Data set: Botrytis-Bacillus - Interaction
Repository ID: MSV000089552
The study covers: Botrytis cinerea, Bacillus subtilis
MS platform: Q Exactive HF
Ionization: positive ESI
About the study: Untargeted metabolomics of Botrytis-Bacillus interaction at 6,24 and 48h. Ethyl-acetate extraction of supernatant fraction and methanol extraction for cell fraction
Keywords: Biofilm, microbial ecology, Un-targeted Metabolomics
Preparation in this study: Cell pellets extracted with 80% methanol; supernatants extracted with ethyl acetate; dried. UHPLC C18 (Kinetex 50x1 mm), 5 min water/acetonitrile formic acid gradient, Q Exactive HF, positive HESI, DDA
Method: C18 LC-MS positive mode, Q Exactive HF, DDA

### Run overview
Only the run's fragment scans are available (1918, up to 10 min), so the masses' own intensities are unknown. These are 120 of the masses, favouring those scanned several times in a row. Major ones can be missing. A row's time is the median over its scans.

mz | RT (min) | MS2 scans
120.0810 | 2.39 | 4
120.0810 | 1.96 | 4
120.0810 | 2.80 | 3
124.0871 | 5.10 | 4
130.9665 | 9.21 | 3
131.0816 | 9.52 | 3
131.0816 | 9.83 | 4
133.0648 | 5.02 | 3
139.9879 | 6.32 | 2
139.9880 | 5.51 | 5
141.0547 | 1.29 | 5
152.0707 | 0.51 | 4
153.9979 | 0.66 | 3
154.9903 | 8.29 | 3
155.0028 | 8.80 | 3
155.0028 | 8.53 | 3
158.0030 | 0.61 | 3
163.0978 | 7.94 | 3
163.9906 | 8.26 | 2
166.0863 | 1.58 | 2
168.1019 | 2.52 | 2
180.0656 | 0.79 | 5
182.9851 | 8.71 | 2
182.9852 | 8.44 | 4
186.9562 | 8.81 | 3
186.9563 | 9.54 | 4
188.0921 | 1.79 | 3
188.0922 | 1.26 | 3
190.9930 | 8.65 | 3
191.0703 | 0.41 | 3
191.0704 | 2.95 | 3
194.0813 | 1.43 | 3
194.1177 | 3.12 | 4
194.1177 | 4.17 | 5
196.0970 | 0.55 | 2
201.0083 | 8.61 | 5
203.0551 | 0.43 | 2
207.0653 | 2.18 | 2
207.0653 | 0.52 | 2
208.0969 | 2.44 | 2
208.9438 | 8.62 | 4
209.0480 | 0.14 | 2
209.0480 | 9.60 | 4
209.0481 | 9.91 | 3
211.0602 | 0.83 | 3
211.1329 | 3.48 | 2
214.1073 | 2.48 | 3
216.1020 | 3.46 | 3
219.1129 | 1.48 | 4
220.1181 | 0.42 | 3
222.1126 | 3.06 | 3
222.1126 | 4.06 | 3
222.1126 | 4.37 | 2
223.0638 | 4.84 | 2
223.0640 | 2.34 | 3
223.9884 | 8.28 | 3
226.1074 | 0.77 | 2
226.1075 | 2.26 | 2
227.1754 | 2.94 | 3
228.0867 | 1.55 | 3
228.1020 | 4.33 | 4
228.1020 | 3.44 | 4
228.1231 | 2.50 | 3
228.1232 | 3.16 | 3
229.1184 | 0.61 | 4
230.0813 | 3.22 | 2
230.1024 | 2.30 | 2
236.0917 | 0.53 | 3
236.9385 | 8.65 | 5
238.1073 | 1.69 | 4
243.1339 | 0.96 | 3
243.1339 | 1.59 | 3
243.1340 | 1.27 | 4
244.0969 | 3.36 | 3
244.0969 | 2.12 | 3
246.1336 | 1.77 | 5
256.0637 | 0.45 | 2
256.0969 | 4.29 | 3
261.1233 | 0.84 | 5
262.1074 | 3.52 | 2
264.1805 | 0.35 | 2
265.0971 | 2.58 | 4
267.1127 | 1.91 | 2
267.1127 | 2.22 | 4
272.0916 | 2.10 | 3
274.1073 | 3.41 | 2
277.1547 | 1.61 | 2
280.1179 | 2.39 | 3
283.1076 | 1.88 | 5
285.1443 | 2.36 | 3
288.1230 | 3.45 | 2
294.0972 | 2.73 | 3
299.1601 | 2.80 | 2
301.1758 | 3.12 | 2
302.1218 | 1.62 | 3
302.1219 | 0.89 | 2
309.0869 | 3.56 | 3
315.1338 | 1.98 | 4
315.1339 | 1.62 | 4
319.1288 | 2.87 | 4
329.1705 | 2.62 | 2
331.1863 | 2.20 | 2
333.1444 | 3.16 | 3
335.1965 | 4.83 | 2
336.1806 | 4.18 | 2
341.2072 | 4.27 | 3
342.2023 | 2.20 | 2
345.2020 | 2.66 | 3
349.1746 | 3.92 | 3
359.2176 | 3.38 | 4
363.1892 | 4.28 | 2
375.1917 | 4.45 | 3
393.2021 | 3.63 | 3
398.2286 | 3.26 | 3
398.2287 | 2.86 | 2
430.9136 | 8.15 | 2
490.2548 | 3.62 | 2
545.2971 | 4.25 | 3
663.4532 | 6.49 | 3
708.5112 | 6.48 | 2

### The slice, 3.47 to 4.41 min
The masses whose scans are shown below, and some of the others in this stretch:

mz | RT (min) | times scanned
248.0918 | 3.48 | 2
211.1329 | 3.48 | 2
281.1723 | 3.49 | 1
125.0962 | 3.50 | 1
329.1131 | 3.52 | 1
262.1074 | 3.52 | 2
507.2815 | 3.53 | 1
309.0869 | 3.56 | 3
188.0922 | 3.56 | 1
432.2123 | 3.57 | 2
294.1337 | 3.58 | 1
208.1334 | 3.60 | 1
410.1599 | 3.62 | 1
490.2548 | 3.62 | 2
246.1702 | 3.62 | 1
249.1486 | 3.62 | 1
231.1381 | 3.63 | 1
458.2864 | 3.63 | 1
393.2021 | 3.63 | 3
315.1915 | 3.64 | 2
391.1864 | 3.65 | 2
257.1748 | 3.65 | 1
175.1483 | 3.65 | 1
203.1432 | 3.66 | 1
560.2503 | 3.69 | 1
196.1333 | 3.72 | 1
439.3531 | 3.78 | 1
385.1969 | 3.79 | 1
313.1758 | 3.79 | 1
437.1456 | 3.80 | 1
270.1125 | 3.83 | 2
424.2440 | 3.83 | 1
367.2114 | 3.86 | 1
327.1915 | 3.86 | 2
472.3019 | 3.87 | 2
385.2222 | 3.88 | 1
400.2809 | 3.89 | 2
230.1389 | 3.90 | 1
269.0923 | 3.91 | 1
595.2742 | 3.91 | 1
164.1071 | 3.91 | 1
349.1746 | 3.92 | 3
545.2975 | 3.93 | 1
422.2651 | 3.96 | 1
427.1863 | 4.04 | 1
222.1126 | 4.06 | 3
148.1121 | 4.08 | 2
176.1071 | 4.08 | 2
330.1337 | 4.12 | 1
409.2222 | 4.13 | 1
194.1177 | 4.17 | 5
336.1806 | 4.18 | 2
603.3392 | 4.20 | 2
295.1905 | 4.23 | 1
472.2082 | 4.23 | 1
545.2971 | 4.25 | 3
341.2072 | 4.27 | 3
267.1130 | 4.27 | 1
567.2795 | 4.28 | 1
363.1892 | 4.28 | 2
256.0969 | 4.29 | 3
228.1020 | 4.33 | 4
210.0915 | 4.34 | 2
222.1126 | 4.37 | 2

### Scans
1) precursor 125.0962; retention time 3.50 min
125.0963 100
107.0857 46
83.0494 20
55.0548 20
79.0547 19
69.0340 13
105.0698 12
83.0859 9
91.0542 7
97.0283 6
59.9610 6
C8H13O+; most likely C8H12O as [M+H]+. No structure assigned.
Annotated peaks: 55.0548 C4H7+ (C4H6O lost); 69.0340 C4H5O+ (C4H8 lost); 79.0547 C6H7+ (C2H6O lost); 83.0494 C5H7O+ (C3H6 lost); 83.0859 C6H11+ (C2H2O lost); 91.0542 C7H7+; 107.0857 C8H11+ (H2O lost); 125.0963 C8H13O+ precursor

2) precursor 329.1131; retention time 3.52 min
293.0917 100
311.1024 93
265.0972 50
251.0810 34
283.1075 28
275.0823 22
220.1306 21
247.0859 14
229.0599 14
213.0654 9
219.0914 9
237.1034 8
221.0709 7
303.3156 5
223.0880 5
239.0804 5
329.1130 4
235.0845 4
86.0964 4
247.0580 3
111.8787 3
C17H17N2O5+; most likely C17H16N2O5 as [M+H]+. No structure assigned. Likely class: Harmala alkaloids.
Structure candidates for C17H16N2O5 [M+H]+, most likely first: O=C(O)c1cc2c([nH]c3ccccc32)c(C(=O)CCC(O)CO)n1 (in silico) 0.17; something else 0.83
Annotated peaks: 213.0654 C12H9N2O2+; 219.0914 C15H11N2+; 221.0709 C14H9N2O+; 237.1034 C15H13N2O+ (C2H4O4 lost); 251.0810 C15H11N2O2+ (C2H6O3 lost); 265.0972 C16H13N2O2+ (CH2O2 + H2O lost); 275.0823 C17H11N2O2+ (3 H2O lost); 283.1075 C16H15N2O3+ (CH2O2 lost); 293.0917 C17H13N2O3+ (2 H2O lost); 311.1024 C17H15N2O4+ (H2O lost); 329.1130 C17H17N2O5+ precursor

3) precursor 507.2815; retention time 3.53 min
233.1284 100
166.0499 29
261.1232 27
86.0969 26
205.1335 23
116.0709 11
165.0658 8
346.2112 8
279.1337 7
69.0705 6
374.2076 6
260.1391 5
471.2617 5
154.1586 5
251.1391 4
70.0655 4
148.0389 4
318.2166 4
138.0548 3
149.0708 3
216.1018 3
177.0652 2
The ion is C25H39N4O7+. Another ion of the same compound would help confirm this.
Annotated peaks: 69.0705 C5H9+; 86.0969 C5H12N+; 116.0709 C5H10NO2+; 154.1586 C10H20N+; 165.0658 C8H9N2O2+; 166.0499 C8H8NO3+; 205.1335 C12H17N2O+; 233.1284 C13H17N2O2+; 251.1391 C13H19N2O3+; 260.1391 C14H18N3O2+; 261.1232 C14H17N2O3+; 279.1337 C14H19N2O4+; 374.2076 C20H28N3O4+; 471.2617 C25H35N4O5+ (2 H2O lost)

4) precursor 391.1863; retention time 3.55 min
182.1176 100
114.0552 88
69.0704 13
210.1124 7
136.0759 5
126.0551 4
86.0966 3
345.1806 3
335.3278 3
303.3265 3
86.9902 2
Ion formula probably C20H27N2O6+. Likely class: Carboxylic acids and derivatives.
Annotated peaks: 69.0704 C5H9+; 114.0552 C5H8NO2+; 136.0759 C8H10NO+; 182.1176 C10H16NO2+; 210.1124 C11H16NO3+

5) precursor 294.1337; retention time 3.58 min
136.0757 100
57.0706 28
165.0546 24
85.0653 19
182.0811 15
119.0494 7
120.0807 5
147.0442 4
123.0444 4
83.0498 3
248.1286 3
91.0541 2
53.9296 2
C15H20NO5+; most likely C15H19NO5 as [M+H]+. No structure assigned. Likely class: Carboxylic acids and derivatives.
Annotated peaks: 57.0706 C4H9+; 85.0653 C5H9O+; 119.0494 C8H7O+; 120.0807 C8H10N+; 136.0757 C8H10NO+; 147.0442 C9H7O2+; 165.0546 C9H9O3+; 182.0811 C9H12NO3+

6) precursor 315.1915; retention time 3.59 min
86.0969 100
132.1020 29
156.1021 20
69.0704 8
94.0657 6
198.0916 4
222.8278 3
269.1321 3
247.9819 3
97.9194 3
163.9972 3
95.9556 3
C15H27N2O5+; most likely C15H26N2O5 as [M+H]+. No structure assigned. Likely class: Carboxylic acids and derivatives.
Annotated peaks: 69.0704 C5H9+; 86.0969 C5H12N+; 94.0657 C6H8N+; 132.1020 C6H14NO2+; 156.1021 C8H14NO2+

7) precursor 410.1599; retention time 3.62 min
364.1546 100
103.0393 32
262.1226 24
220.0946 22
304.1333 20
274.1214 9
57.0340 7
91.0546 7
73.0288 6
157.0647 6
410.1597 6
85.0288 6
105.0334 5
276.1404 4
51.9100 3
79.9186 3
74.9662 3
Ion formula probably C23H24NO6+.
Annotated peaks: 57.0340 C3H5O+; 73.0288 C3H5O2+; 85.0288 C4H5O2+; 91.0546 C7H7+; 103.0393 C4H7O3+; 105.0334 C7H5O+; 157.0647 C11H9O+; 262.1226 C18H16NO+; 304.1333 C20H18NO2+; 364.1546 C22H22NO4+ (CH2O2 lost); 410.1597 C23H24NO6+ precursor

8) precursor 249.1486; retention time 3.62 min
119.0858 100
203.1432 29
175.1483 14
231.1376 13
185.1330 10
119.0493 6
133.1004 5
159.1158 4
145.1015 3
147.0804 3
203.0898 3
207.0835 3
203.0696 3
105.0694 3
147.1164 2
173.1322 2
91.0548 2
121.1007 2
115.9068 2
C15H21O3+; most likely C15H20O3 as [M+H]+. No structure assigned.
Annotated peaks: 119.0493 C8H7O+; 119.0858 C9H11+; 175.1483 C13H19+ (C2H2O3 lost); 185.1330 C14H17+ (CH2O2 + H2O lost); 203.1432 C14H19O+ (CH2O2 lost); 231.1376 C15H19O2+ (H2O lost)

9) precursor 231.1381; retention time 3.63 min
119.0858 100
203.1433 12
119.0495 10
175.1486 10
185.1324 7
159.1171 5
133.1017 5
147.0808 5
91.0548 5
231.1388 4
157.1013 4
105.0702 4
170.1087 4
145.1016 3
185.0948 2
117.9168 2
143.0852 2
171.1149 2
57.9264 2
Elutes with scan 8, and the two masses fit one molecule, C15H20O3, as [M+H]+ there and [M+H-H2O]+ here. The ion is then C15H19O2+.
Annotated peaks: 91.0548 C7H7+; 105.0702 C8H9+; 119.0495 C8H7O+; 119.0858 C9H11+; 133.1017 C10H13+ (C5H6O2 lost); 147.0808 C10H11O+ (C5H8O lost); 157.1013 C12H13+ (C3H6O2 lost); 159.1171 C12H15+ (C3H4O2 lost); 175.1486 C13H19+ (C2O2 lost); 185.1324 C14H17+ (CH2O2 lost); 203.1433 C14H19O+ (CO lost); 231.1388 C15H19O2+ precursor

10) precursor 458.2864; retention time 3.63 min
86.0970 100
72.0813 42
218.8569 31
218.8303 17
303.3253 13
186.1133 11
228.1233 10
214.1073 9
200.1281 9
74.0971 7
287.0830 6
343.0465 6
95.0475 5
C22H40N3O7+; most likely C22H39N3O7 as [M+H]+. No structure assigned. Likely class: Carboxylic acids and derivatives.
Annotated peaks: 72.0813 C4H10N+; 74.0971 C4H12N+; 86.0970 C5H12N+; 186.1133 C9H16NO3+; 200.1281 C10H18NO3+; 214.1073 C10H16NO4+; 228.1233 C11H18NO4+

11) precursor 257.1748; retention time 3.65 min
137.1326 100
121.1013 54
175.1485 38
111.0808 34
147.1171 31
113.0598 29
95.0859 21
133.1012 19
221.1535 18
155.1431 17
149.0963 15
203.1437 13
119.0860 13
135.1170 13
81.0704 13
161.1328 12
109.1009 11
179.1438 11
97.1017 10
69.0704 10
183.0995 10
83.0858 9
The ion is C14H25O4+.
Annotated peaks: 69.0704 C5H9+; 81.0704 C6H9+; 83.0858 C6H11+; 95.0859 C7H11+; 97.1017 C7H13+; 109.1009 C8H13+; 111.0808 C7H11O+; 113.0598 C6H9O2+; 119.0860 C9H11+; 121.1013 C9H13+; 133.1012 C10H13+; 135.1170 C10H15+; 137.1326 C10H17+; 147.1171 C11H15+; 155.1431 C10H19O+; 161.1328 C12H17+; 175.1485 C13H19+; 179.1438 C12H19O+ (C2H6O3 lost); 203.1437 C14H19O+ (3 H2O lost); 221.1535 C14H21O2+ (2 H2O lost)

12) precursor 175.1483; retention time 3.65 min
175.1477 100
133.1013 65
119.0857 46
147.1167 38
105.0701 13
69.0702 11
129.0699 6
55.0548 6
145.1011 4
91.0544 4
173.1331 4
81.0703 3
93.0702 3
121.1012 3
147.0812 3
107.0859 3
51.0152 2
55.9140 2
The ion is C13H19+.
Annotated peaks: 55.0548 C4H7+; 69.0702 C5H9+; 81.0703 C6H9+ (C7H10 lost); 91.0544 C7H7+ (C6H12 lost); 93.0702 C7H9+ (C6H10 lost); 105.0701 C8H9+ (C5H10 lost); 107.0859 C8H11+ (C5H8 lost); 119.0857 C9H11+ (C4H8 lost); 121.1012 C9H13+ (C4H6 lost); 133.1013 C10H13+ (C3H6 lost); 145.1011 C11H13+ (C2H6 lost); 147.1167 C11H15+ (C2H4 lost); 175.1477 C13H19+ precursor

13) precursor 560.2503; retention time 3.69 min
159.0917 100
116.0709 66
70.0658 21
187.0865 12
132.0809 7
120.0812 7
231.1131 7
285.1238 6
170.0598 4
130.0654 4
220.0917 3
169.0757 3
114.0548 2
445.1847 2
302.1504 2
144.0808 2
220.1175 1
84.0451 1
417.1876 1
The ion is C30H34N5O6+. Likely class: Carboxylic acids and derivatives.
Annotated peaks: 70.0658 C4H8N+; 116.0709 C5H10NO2+; 120.0812 C8H10N+; 132.0809 C9H10N+; 159.0917 C10H11N2+; 187.0865 C11H11N2O+; 231.1131 C13H15N2O2+; 285.1238 C16H17N2O3+

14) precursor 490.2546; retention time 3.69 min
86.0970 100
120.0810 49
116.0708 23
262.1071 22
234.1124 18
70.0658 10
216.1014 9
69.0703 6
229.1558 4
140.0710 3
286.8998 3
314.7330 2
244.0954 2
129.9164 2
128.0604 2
The ion is C25H36N3O7+.
Annotated peaks: 69.0703 C5H9+; 70.0658 C4H8N+; 86.0970 C5H12N+; 116.0708 C5H10NO2+; 120.0810 C8H10N+; 216.1014 C13H14NO2+; 234.1124 C13H16NO3+; 262.1071 C14H16NO4+

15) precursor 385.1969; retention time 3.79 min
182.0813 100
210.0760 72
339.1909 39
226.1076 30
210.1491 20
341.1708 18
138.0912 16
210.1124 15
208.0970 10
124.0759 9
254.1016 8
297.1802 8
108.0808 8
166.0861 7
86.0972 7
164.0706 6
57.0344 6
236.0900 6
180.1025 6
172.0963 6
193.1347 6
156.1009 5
C18H29N2O7+; most likely C18H28N2O7 as [M+H]+. No structure assigned. Likely class: Carboxylic acids and derivatives.
Annotated peaks: 57.0344 C3H5O+; 86.0972 C5H12N+; 108.0808 C7H10N+; 124.0759 C7H10NO+; 138.0912 C8H12NO+; 164.0706 C9H10NO2+; 166.0861 C9H12NO2+; 172.0963 C8H14NO3+; 180.1025 C10H14NO2+; 182.0813 C9H12NO3+; 193.1347 C11H17N2O+; 208.0970 C11H14NO3+; 210.0760 C10H12NO4+; 210.1124 C11H16NO3+; 210.1491 C12H20NO2+; 226.1076 C11H16NO4+; 341.1708 C16H25N2O6+ (C2H4O lost)

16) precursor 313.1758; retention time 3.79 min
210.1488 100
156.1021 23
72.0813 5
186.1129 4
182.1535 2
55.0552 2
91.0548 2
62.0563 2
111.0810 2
Ion formula probably C15H25N2O5+. Another ion of the same compound would help confirm this.
Annotated peaks: 72.0813 C4H10N+; 156.1021 C8H14NO2+; 210.1488 C12H20NO2+

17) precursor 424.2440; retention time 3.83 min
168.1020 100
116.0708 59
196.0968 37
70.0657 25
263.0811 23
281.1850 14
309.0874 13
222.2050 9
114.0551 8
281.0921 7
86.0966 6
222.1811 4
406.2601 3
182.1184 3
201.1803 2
C21H34N3O6+; most likely C21H33N3O6 as [M+H]+. No structure assigned.
Annotated peaks: 70.0657 C4H8N+; 86.0966 C5H12N+; 114.0551 C5H8NO2+; 116.0708 C5H10NO2+; 168.1020 C9H14NO2+; 196.0968 C10H14NO3+; 222.1811 C9H24N3O3+

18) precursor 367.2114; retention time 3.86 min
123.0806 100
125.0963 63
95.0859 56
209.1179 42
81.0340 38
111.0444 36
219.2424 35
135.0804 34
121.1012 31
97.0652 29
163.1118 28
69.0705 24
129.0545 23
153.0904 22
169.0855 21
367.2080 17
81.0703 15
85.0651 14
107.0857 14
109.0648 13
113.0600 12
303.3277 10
The ion is C20H31O6+.
Structure candidates, most likely first: Botcinin E, CCCCC(O)C=CC(=O)OC1C(C)OC2(C)C(O)C(C)C(=O)OC2C1C as [M+H-H2O]+ 0.09; CCCCC(O)C=CC(=O)OC1C(C)OC2(CO)CC(C)C(=O)OC2C1C as [M+H-H2O]+ 0.09; CCCC=CC=CC(=O)OC1C(C)OC2(C)C(O)C(C)C(=O)OC2C1C as [M+H]+ (in silico) 0.08; Botcinins D, CCCCC(O)C=CC(=O)OC1C(C)OC2(C)C=C(C)C(=O)OC2C1C as [M+H]+ 0.04; something else 0.70
Annotated peaks: 69.0705 C5H9+; 81.0340 C5H5O+; 81.0703 C6H9+; 85.0651 C5H9O+; 95.0859 C7H11+; 97.0652 C6H9O+; 107.0857 C8H11+; 109.0648 C7H9O+; 111.0444 C6H7O2+; 113.0600 C6H9O2+; 121.1012 C9H13+; 123.0806 C8H11O+; 125.0963 C8H13O+; 129.0545 C6H9O3+; 135.0804 C9H11O+; 153.0904 C9H13O2+; 163.1118 C11H15O+; 169.0855 C9H13O3+; 209.1179 C12H17O3+; 367.2080 C20H31O6+ precursor

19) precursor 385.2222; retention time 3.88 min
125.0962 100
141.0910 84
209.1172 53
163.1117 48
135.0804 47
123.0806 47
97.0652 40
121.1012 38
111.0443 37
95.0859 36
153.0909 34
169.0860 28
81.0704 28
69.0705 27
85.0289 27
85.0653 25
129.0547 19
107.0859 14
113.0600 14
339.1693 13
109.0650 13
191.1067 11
C20H33O7+; most likely C20H32O7 as [M+H]+. No structure assigned.
Structure candidates for C20H32O7 [M+H]+, most likely first: CCCCC(O)C=CC(=O)OC1C(C)OC2(CO)CC(C)C(=O)OC2C1C 0.11; Botcinin E, CCCCC(O)C=CC(=O)OC1C(C)OC2(C)C(O)C(C)C(=O)OC2C1C 0.07; something else 0.82
Annotated peaks: 69.0705 C5H9+; 81.0704 C6H9+; 85.0289 C4H5O2+; 85.0653 C5H9O+; 95.0859 C7H11+; 97.0652 C6H9O+; 107.0859 C8H11+; 109.0650 C7H9O+; 111.0443 C6H7O2+; 113.0600 C6H9O2+; 121.1012 C9H13+; 123.0806 C8H11O+; 125.0962 C8H13O+; 129.0547 C6H9O3+; 135.0804 C9H11O+; 141.0910 C8H13O2+; 153.0909 C9H13O2+; 163.1117 C11H15O+; 169.0860 C9H13O3+; 191.1067 C12H15O2+; 209.1172 C12H17O3+

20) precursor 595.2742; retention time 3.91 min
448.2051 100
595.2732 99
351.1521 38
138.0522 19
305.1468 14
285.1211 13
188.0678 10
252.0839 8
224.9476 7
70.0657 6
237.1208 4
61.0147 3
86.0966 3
C29H40N4NaO8+; most likely C29H40N4O8 as [M+Na]+. No structure assigned. Likely class: Carboxylic acids and derivatives.
Annotated peaks: 70.0657 C4H8N+; 138.0522 C5H9NNaO2+; 285.1211 C14H18N2NaO3+; 351.1521 C12H23N4O8+; 448.2051 C20H31N3NaO7+; 595.2732 C29H40N4NaO8+ precursor

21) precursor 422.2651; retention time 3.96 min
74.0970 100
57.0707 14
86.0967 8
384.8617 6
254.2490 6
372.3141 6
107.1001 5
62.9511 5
Ranked ion formulas (unconfirmed): C22H36N3O5+, score 0.41. Low-mass fragments fit 86.0967 C5H12N+, 74.0970 C4H12N+.

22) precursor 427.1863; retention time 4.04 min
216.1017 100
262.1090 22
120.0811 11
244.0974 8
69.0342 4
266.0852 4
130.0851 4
C23H27N2O6+; most likely C23H26N2O6 as [M+H]+. No structure assigned. Likely class: Carboxylic acids and derivatives.
Structure candidates for C23H26N2O6 [M+H]+, most likely first: O=C(CCCC(=O)NC(Cc1ccccc1)C(=O)O)NC(Cc1ccccc1)C(=O)O (in silico) 0.12; something else 0.88
Annotated peaks: 69.0342 C4H5O+; 120.0811 C8H10N+; 216.1017 C13H14NO2+; 244.0974 C14H14NO3+

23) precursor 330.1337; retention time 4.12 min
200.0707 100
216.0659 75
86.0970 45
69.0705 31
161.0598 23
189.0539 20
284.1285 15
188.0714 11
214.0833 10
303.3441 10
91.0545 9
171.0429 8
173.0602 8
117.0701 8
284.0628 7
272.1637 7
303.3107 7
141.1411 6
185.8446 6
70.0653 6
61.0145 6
The ion is C18H20NO5+.
Annotated peaks: 69.0705 C5H9+; 70.0653 C4H8N+; 86.0970 C5H12N+; 91.0545 C7H7+; 117.0701 C9H9+; 161.0598 C10H9O2+; 173.0602 C11H9O2+; 188.0714 C11H10NO2+; 200.0707 C12H10NO2+; 214.0833 C10H14O5+•; 216.0659 C12H10NO3+; 284.1285 C17H18NO3+ (CH2O2 lost)

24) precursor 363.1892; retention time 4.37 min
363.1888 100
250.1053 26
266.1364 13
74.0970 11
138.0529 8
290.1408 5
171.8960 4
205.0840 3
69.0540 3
C17H28N2NaO5+; most likely C17H28N2O5 as [M+Na]+. No structure assigned. Likely class: Carboxylic acids and derivatives.
Annotated peaks: 74.0970 C4H12N+; 138.0529 C5H9NNaO2+; 205.0840 C10H14NaO3+; 250.1053 C11H17NNaO4+; 266.1364 C12H21NNaO4+ (C5H7NO lost); 363.1888 C17H28N2NaO5+ precursor

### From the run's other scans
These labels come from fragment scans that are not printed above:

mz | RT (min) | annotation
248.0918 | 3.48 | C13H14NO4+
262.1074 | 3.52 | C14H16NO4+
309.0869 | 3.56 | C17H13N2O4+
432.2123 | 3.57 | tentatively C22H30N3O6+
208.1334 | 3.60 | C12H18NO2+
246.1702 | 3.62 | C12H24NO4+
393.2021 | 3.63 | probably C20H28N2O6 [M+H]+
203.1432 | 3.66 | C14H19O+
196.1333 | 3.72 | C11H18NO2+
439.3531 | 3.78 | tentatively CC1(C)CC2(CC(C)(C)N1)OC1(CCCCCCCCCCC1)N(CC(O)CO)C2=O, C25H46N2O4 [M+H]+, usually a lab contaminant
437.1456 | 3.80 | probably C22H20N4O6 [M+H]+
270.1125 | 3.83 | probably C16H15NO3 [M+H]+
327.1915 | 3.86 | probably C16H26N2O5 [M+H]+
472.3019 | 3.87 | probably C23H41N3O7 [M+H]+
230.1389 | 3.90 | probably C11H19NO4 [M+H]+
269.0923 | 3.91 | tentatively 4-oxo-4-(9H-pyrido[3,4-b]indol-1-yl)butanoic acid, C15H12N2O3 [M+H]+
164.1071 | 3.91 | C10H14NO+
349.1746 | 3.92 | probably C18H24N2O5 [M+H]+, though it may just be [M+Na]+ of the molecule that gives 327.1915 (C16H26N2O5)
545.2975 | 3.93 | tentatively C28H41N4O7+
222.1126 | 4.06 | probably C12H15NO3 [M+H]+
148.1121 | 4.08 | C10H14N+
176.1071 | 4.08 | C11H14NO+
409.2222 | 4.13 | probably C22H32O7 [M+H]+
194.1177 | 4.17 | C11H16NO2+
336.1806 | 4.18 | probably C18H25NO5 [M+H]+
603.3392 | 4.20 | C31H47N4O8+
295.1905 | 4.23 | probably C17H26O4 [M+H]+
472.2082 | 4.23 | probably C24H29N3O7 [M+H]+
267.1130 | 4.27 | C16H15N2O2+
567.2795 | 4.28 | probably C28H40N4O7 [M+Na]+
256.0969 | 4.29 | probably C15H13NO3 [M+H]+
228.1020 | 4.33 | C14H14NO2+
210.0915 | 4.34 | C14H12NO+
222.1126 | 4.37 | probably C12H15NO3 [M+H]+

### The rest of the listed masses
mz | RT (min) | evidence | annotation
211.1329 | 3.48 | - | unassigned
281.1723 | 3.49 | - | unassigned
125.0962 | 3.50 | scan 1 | probably C8H12O [M+H]+
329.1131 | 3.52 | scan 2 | probably C17H16N2O5 [M+H]+
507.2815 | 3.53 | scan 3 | probably C25H39N4O7+
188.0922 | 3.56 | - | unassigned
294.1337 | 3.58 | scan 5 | probably C15H19NO5 [M+H]+
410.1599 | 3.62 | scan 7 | tentatively C23H24NO6+
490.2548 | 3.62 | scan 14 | C25H36N3O7+
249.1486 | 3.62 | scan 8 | probably C15H20O3 [M+H]+
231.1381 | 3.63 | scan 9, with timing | probably [M+H-H2O]+ of the molecule that gives 249.1486 (C15H20O3)
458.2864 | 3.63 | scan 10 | probably C22H39N3O7 [M+H]+
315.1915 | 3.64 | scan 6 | probably C15H26N2O5 [M+H]+
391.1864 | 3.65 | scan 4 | tentatively C20H27N2O6+
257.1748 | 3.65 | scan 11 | C14H25O4+
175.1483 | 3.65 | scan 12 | C13H19+
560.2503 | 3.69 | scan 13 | C30H34N5O6+
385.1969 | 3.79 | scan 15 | probably C18H28N2O7 [M+H]+
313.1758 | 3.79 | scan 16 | tentatively C15H25N2O5+
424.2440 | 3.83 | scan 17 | probably C21H33N3O6 [M+H]+
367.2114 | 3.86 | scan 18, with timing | probably [M+H-H2O]+ of the molecule that gives 385.2222 (C20H32O7)
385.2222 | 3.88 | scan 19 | probably C20H32O7 [M+H]+
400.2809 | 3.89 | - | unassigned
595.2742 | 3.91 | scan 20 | probably C29H40N4O8 [M+Na]+
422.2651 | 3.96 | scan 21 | unassigned
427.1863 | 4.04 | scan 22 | probably C23H26N2O6 [M+H]+
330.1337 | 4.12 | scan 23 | C18H20NO5+
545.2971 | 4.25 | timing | probably [M+H]+ of the molecule that gives 567.2795 (C28H40N4O7)
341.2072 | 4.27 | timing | probably [M+H]+ of the molecule that gives 363.1892 (C17H28N2O5)
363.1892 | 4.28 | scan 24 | probably C17H28N2O5 [M+Na]+

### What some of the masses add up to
- At 3.62 min, 2 masses probably come from one molecule, C15H20O3: 249.1486 [M+H]+ and 231.1381 [M+H-H2O]+.
- At 3.88 min, 2 masses probably come from one molecule, C20H32O7: 385.2222 [M+H]+ and 367.2114 [M+H-H2O]+.
- At 4.28 min, 2 masses probably come from one molecule, C28H40N4O7: 567.2795 [M+Na]+ and 545.2971 [M+H]+.
- At 4.28 min, 2 masses probably come from one molecule, C17H28N2O5: 363.1892 [M+Na]+ and 341.2072 [M+H]+.